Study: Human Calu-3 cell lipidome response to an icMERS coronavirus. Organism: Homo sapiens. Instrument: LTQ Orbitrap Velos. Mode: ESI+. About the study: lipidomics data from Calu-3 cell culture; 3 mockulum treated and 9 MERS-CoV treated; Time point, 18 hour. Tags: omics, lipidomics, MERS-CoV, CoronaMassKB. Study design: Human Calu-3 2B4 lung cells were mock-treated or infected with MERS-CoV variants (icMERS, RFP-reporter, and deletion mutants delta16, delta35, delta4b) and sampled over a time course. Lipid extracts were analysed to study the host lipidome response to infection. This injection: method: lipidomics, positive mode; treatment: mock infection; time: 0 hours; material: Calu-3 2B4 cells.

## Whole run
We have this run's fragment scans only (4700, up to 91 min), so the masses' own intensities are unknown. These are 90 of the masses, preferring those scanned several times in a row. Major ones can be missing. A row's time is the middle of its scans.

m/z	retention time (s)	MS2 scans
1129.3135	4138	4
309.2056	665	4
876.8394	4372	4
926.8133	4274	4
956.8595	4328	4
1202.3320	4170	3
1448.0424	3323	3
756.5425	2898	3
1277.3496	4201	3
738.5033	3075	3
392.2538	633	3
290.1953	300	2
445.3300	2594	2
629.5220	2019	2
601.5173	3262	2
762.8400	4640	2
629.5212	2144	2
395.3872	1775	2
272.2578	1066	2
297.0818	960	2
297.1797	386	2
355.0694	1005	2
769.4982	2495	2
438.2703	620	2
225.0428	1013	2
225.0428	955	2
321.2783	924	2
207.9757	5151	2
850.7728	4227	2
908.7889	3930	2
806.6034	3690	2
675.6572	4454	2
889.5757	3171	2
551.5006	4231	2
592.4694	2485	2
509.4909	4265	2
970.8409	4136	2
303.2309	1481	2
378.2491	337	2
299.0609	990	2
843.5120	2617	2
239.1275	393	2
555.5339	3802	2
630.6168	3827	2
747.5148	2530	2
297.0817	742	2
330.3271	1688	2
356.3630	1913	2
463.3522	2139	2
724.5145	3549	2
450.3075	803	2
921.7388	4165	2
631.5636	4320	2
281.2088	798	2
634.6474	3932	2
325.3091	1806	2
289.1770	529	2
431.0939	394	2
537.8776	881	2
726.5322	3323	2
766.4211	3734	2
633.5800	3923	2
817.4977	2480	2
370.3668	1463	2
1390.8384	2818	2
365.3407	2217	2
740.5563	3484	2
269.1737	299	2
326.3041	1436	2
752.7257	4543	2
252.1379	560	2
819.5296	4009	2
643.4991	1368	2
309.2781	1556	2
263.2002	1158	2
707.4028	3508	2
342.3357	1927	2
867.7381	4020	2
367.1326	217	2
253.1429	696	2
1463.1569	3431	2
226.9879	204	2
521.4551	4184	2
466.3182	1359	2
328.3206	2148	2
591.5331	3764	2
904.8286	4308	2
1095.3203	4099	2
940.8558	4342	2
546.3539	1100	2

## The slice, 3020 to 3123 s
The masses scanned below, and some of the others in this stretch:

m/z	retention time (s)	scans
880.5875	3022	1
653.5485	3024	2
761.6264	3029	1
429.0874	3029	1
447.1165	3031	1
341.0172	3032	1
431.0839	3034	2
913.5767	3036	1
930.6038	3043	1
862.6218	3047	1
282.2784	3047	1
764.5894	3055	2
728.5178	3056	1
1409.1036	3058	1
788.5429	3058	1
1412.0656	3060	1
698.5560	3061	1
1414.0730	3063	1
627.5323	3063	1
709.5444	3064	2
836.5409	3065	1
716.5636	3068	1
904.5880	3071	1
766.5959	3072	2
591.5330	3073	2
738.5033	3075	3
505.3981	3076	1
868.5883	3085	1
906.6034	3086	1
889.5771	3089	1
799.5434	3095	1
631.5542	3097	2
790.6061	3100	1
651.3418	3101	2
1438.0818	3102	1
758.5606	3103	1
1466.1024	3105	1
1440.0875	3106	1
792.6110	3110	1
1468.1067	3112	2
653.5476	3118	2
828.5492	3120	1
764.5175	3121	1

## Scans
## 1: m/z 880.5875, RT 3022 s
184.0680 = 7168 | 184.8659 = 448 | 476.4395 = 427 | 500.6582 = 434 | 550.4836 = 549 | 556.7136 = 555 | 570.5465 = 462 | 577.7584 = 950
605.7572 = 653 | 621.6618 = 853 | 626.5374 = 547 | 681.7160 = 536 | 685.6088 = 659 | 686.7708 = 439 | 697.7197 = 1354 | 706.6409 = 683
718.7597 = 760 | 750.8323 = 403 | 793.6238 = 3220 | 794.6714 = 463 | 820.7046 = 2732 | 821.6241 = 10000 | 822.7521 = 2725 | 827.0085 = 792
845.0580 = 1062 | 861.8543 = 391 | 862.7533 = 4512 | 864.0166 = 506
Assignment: Best ion formula, uncertain: C45H87NO13P+. A better scan would help confirm this.

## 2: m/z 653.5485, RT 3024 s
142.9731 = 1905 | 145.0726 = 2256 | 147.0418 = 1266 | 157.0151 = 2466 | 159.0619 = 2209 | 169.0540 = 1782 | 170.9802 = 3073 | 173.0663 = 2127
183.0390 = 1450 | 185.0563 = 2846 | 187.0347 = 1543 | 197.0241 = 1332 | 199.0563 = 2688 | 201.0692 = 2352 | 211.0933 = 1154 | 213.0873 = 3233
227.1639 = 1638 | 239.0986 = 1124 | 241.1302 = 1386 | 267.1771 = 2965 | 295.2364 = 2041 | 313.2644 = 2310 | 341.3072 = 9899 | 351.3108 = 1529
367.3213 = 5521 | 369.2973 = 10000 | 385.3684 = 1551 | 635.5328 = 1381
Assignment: The ion is C43H73O4+. A better scan would help confirm this.

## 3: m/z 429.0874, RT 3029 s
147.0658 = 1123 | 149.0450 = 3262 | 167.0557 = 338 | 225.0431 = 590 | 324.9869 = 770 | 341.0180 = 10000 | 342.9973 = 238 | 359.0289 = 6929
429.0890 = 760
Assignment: Reads as siloxane background ion.

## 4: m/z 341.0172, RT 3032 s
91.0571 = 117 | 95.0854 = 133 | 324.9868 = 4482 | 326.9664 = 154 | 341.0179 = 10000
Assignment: Formula candidates: C14H14ClN2O2S2+, score 0.43. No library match.

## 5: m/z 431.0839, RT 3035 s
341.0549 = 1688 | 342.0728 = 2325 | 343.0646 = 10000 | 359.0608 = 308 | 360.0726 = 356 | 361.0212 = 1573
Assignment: Formula candidates: C19H19N4O4S2+, score 0.11. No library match.

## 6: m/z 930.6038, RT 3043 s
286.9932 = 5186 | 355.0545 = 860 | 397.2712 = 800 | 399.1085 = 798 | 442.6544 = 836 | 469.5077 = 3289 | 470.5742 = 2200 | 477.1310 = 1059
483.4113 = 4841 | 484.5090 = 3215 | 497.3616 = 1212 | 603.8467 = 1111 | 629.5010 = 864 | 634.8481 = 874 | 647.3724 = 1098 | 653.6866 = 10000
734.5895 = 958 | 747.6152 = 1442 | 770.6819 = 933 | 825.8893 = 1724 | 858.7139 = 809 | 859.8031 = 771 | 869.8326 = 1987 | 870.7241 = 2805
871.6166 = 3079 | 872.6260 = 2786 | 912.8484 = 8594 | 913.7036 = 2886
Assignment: Best ion formula, uncertain: C49H89NO13P+.

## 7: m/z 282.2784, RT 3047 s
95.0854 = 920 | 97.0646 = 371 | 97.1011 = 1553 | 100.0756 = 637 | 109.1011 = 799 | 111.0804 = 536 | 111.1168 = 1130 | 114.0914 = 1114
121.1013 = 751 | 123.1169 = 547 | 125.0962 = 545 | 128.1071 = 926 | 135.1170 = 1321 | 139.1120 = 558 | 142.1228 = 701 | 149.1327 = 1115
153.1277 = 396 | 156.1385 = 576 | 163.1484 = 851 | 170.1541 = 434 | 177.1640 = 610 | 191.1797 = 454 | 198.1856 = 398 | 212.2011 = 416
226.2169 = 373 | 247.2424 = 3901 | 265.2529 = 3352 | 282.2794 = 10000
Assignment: Tentatively the lipid FA 18:1 amide (C18H35NO, [M+H]+).
Peak formulas, by exact mass: 282.2794 C18H36NO+ precursor; 265.2529 C18H33O+; 247.2424 C18H31+; 226.2169 C14H28NO+; 212.2011 C13H26NO+; 198.1856 C12H24NO+; 170.1541 C10H20NO+; 156.1385 C9H18NO+; 153.1277 C10H17O+; 149.1327 C11H17+; 142.1228 C8H16NO+; 139.1120 C9H15O+; 135.1170 C10H15+; 128.1071 C7H14NO+; 125.0962 C8H13O+; 123.1169 C9H15+; 121.1013 C9H13+; 114.0914 C6H12NO+; 111.1168 C8H15+; 111.0804 C7H11O+; 109.1011 C8H13+; 100.0756 C5H10NO+; 97.1011 C7H13+; 97.0646 C6H9O+; 95.0854 C7H11+

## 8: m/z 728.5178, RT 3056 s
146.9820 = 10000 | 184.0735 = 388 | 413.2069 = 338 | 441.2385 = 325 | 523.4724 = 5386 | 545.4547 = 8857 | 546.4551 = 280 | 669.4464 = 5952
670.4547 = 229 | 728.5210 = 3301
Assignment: Ion C38H76NNaO8P+, likely [M+Na]+ of C38H76NO8P; structure open. Class: Glycerophospholipids.
Peak formulas, by exact mass: 728.5210 C38H76NNaO8P+ precursor; 669.4464 C35H67NaO8P+; 146.9820 C2H5NaO4P+

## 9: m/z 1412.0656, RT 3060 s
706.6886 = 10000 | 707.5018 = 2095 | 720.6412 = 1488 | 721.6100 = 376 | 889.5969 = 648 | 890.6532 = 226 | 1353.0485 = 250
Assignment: The ion is C76H153N2O16P2+. Another ion of the same compound would help confirm this. Much of the strong signal is not assigned to this ion.

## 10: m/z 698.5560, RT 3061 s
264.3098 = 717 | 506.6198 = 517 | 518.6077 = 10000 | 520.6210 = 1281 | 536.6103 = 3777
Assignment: Best ion formula, uncertain: C40H76NO8+. A better scan would help confirm this. Much of the strong signal is not assigned to this ion.

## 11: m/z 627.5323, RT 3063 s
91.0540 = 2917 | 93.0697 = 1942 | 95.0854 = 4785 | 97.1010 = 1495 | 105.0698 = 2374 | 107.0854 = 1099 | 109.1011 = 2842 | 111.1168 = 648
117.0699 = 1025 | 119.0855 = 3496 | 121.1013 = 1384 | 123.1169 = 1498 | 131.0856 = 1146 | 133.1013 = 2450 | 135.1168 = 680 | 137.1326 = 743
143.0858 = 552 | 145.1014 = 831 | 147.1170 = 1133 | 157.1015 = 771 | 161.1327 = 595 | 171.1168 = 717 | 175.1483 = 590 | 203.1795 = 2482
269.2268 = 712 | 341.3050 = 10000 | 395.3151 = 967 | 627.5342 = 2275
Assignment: Best ion formula, uncertain: C41H71O4+.
Peak formulas, by exact mass: 627.5342 C41H71O4+ precursor; 395.3151 C24H43O4+; 341.3050 C21H41O3+; 269.2268 C20H29+; 203.1795 C15H23+; 175.1483 C13H19+; 171.1168 C13H15+; 161.1327 C12H17+; 157.1015 C12H13+; 147.1170 C11H15+; 145.1014 C11H13+; 143.0858 C11H11+; 137.1326 C10H17+; 135.1168 C10H15+; 133.1013 C10H13+; 131.0856 C10H11+; 123.1169 C9H15+; 121.1013 C9H13+; 119.0855 C9H11+; 117.0699 C9H9+; 111.1168 C8H15+; 109.1011 C8H13+; 107.0854 C8H11+; 105.0698 C8H9+; 97.1010 C7H13+; 95.0854 C7H11+; 93.0697 C7H9+; 91.0540 C7H7+

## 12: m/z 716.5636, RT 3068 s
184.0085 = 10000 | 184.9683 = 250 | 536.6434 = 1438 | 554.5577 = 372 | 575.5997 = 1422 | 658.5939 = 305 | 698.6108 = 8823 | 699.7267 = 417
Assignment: Tentatively the lipid HexCer 34:1;O3 (C40H77NO9, [M+H]+). A better scan would help confirm this.
Peak formulas, by exact mass: 184.0085 C3H6NO8+

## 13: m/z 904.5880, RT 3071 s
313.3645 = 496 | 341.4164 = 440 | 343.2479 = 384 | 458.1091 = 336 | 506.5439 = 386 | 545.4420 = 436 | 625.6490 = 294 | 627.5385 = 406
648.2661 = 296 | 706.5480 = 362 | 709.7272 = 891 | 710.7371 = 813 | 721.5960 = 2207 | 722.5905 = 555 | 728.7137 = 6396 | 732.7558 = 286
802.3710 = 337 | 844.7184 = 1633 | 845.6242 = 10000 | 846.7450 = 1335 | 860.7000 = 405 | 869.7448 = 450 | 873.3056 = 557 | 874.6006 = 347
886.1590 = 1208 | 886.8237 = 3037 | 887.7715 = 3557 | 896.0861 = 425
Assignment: Best ion formula, uncertain: C47H87NO13P+.

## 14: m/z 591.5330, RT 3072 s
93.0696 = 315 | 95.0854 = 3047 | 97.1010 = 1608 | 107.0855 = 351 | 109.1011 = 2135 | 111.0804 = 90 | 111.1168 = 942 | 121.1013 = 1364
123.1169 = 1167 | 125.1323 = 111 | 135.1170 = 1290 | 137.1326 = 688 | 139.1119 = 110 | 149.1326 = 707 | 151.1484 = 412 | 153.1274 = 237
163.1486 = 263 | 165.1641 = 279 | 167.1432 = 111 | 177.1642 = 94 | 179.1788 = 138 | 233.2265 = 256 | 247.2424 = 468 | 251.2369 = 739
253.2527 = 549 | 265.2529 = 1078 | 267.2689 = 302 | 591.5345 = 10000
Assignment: Ion C38H71O4+, likely [M+H-H2O]+ of C38H72O5; structure open. Class: Glycerolipids.
Peak formulas, by exact mass: 591.5345 C38H71O4+ precursor; 267.2689 C18H35O+; 265.2529 C18H33O+; 253.2527 C17H33O+; 251.2369 C17H31O+; 247.2424 C18H31+; 233.2265 C17H29+; 179.1788 C13H23+; 165.1641 C12H21+; 163.1486 C12H19+; 153.1274 C10H17O+; 151.1484 C11H19+; 149.1326 C11H17+; 137.1326 C10H17+; 135.1170 C10H15+; 123.1169 C9H15+; 121.1013 C9H13+; 111.1168 C8H15+; 109.1011 C8H13+; 107.0855 C8H11+; 97.1010 C7H13+; 95.0854 C7H11+; 93.0696 C7H9+

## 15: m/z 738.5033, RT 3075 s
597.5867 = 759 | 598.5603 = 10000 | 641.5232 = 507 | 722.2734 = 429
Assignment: Best ion formula, uncertain: C41H73NO8P+. A better scan would help confirm this.

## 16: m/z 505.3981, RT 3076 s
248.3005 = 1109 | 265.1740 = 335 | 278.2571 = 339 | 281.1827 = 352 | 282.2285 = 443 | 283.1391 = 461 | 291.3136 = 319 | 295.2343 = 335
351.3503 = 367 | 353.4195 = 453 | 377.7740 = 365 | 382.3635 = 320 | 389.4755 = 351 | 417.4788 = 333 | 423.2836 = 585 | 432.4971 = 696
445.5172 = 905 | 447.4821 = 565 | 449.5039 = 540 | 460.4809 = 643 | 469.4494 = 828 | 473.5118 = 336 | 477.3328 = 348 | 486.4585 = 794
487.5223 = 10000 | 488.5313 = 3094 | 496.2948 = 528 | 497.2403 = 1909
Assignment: The ion is C30H53N2O4+. A better scan would help confirm this.

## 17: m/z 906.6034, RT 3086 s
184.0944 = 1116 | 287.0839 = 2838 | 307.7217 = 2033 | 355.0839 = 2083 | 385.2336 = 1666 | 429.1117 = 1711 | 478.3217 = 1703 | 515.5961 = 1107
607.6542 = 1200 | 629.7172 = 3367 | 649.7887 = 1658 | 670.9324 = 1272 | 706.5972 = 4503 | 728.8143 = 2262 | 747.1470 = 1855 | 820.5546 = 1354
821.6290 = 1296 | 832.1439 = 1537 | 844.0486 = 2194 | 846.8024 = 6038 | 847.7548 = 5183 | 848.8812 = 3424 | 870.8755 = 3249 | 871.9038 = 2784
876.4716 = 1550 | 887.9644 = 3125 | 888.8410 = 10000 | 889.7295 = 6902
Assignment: Best ion formula, uncertain: C47H89NO13P+. A better scan would help confirm this. Much of the strong signal is not assigned to this ion.

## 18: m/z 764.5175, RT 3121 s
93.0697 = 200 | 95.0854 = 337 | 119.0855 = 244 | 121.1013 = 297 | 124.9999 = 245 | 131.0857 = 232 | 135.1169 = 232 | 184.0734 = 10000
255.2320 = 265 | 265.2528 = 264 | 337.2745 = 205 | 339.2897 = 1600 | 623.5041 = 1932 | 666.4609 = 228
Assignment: The ion is C43H75NO8P+.
Peak formulas, by exact mass: 623.5041 C41H67O4+; 339.2897 C21H39O3+; 184.0734 C5H15NO4P+

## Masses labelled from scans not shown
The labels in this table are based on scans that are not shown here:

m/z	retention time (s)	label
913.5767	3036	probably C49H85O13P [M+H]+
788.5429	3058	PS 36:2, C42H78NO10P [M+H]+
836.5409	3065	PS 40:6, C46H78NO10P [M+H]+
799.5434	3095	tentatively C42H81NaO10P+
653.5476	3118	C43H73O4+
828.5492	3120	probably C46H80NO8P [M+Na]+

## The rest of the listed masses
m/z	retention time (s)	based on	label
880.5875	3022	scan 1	tentatively C45H87NO13P+
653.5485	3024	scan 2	probably C43H73O4+
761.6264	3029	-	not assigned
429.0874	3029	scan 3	probably a siloxane background ion
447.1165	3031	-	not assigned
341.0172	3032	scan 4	not assigned
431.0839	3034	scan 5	not assigned
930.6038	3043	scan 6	tentatively C49H89NO13P+
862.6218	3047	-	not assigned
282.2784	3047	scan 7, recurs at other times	tentatively FA 18:1 amide, C18H35NO [M+H]+, usually a lab contaminant (perhaps background, or a peak's tail)
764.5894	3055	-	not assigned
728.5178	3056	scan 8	probably C38H76NO8P [M+Na]+
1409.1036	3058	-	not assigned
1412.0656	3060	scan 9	probably C76H153N2O16P2+ (the spectrum may be mixed)
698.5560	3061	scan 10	tentatively C40H76NO8+ (the spectrum may be mixed)
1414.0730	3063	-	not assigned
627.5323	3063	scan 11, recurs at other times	tentatively C41H71O4+ (perhaps background, or a peak's tail)
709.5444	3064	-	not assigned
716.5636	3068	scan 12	tentatively HexCer 34:1;O3, C40H77NO9 [M+H]+
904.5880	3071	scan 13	tentatively C47H87NO13P+
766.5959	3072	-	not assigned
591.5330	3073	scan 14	probably C38H72O5 [M+H-H2O]+
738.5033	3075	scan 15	tentatively C41H73NO8P+
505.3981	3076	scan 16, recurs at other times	probably C30H53N2O4+ (perhaps background, or a peak's tail)
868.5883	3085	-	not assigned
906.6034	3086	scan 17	tentatively C47H89NO13P+ (the spectrum may be mixed)
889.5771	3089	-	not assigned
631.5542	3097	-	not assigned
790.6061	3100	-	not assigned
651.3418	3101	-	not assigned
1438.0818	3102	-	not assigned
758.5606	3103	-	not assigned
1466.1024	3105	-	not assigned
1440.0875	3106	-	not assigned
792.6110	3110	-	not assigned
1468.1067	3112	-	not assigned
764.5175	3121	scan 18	C43H75NO8P+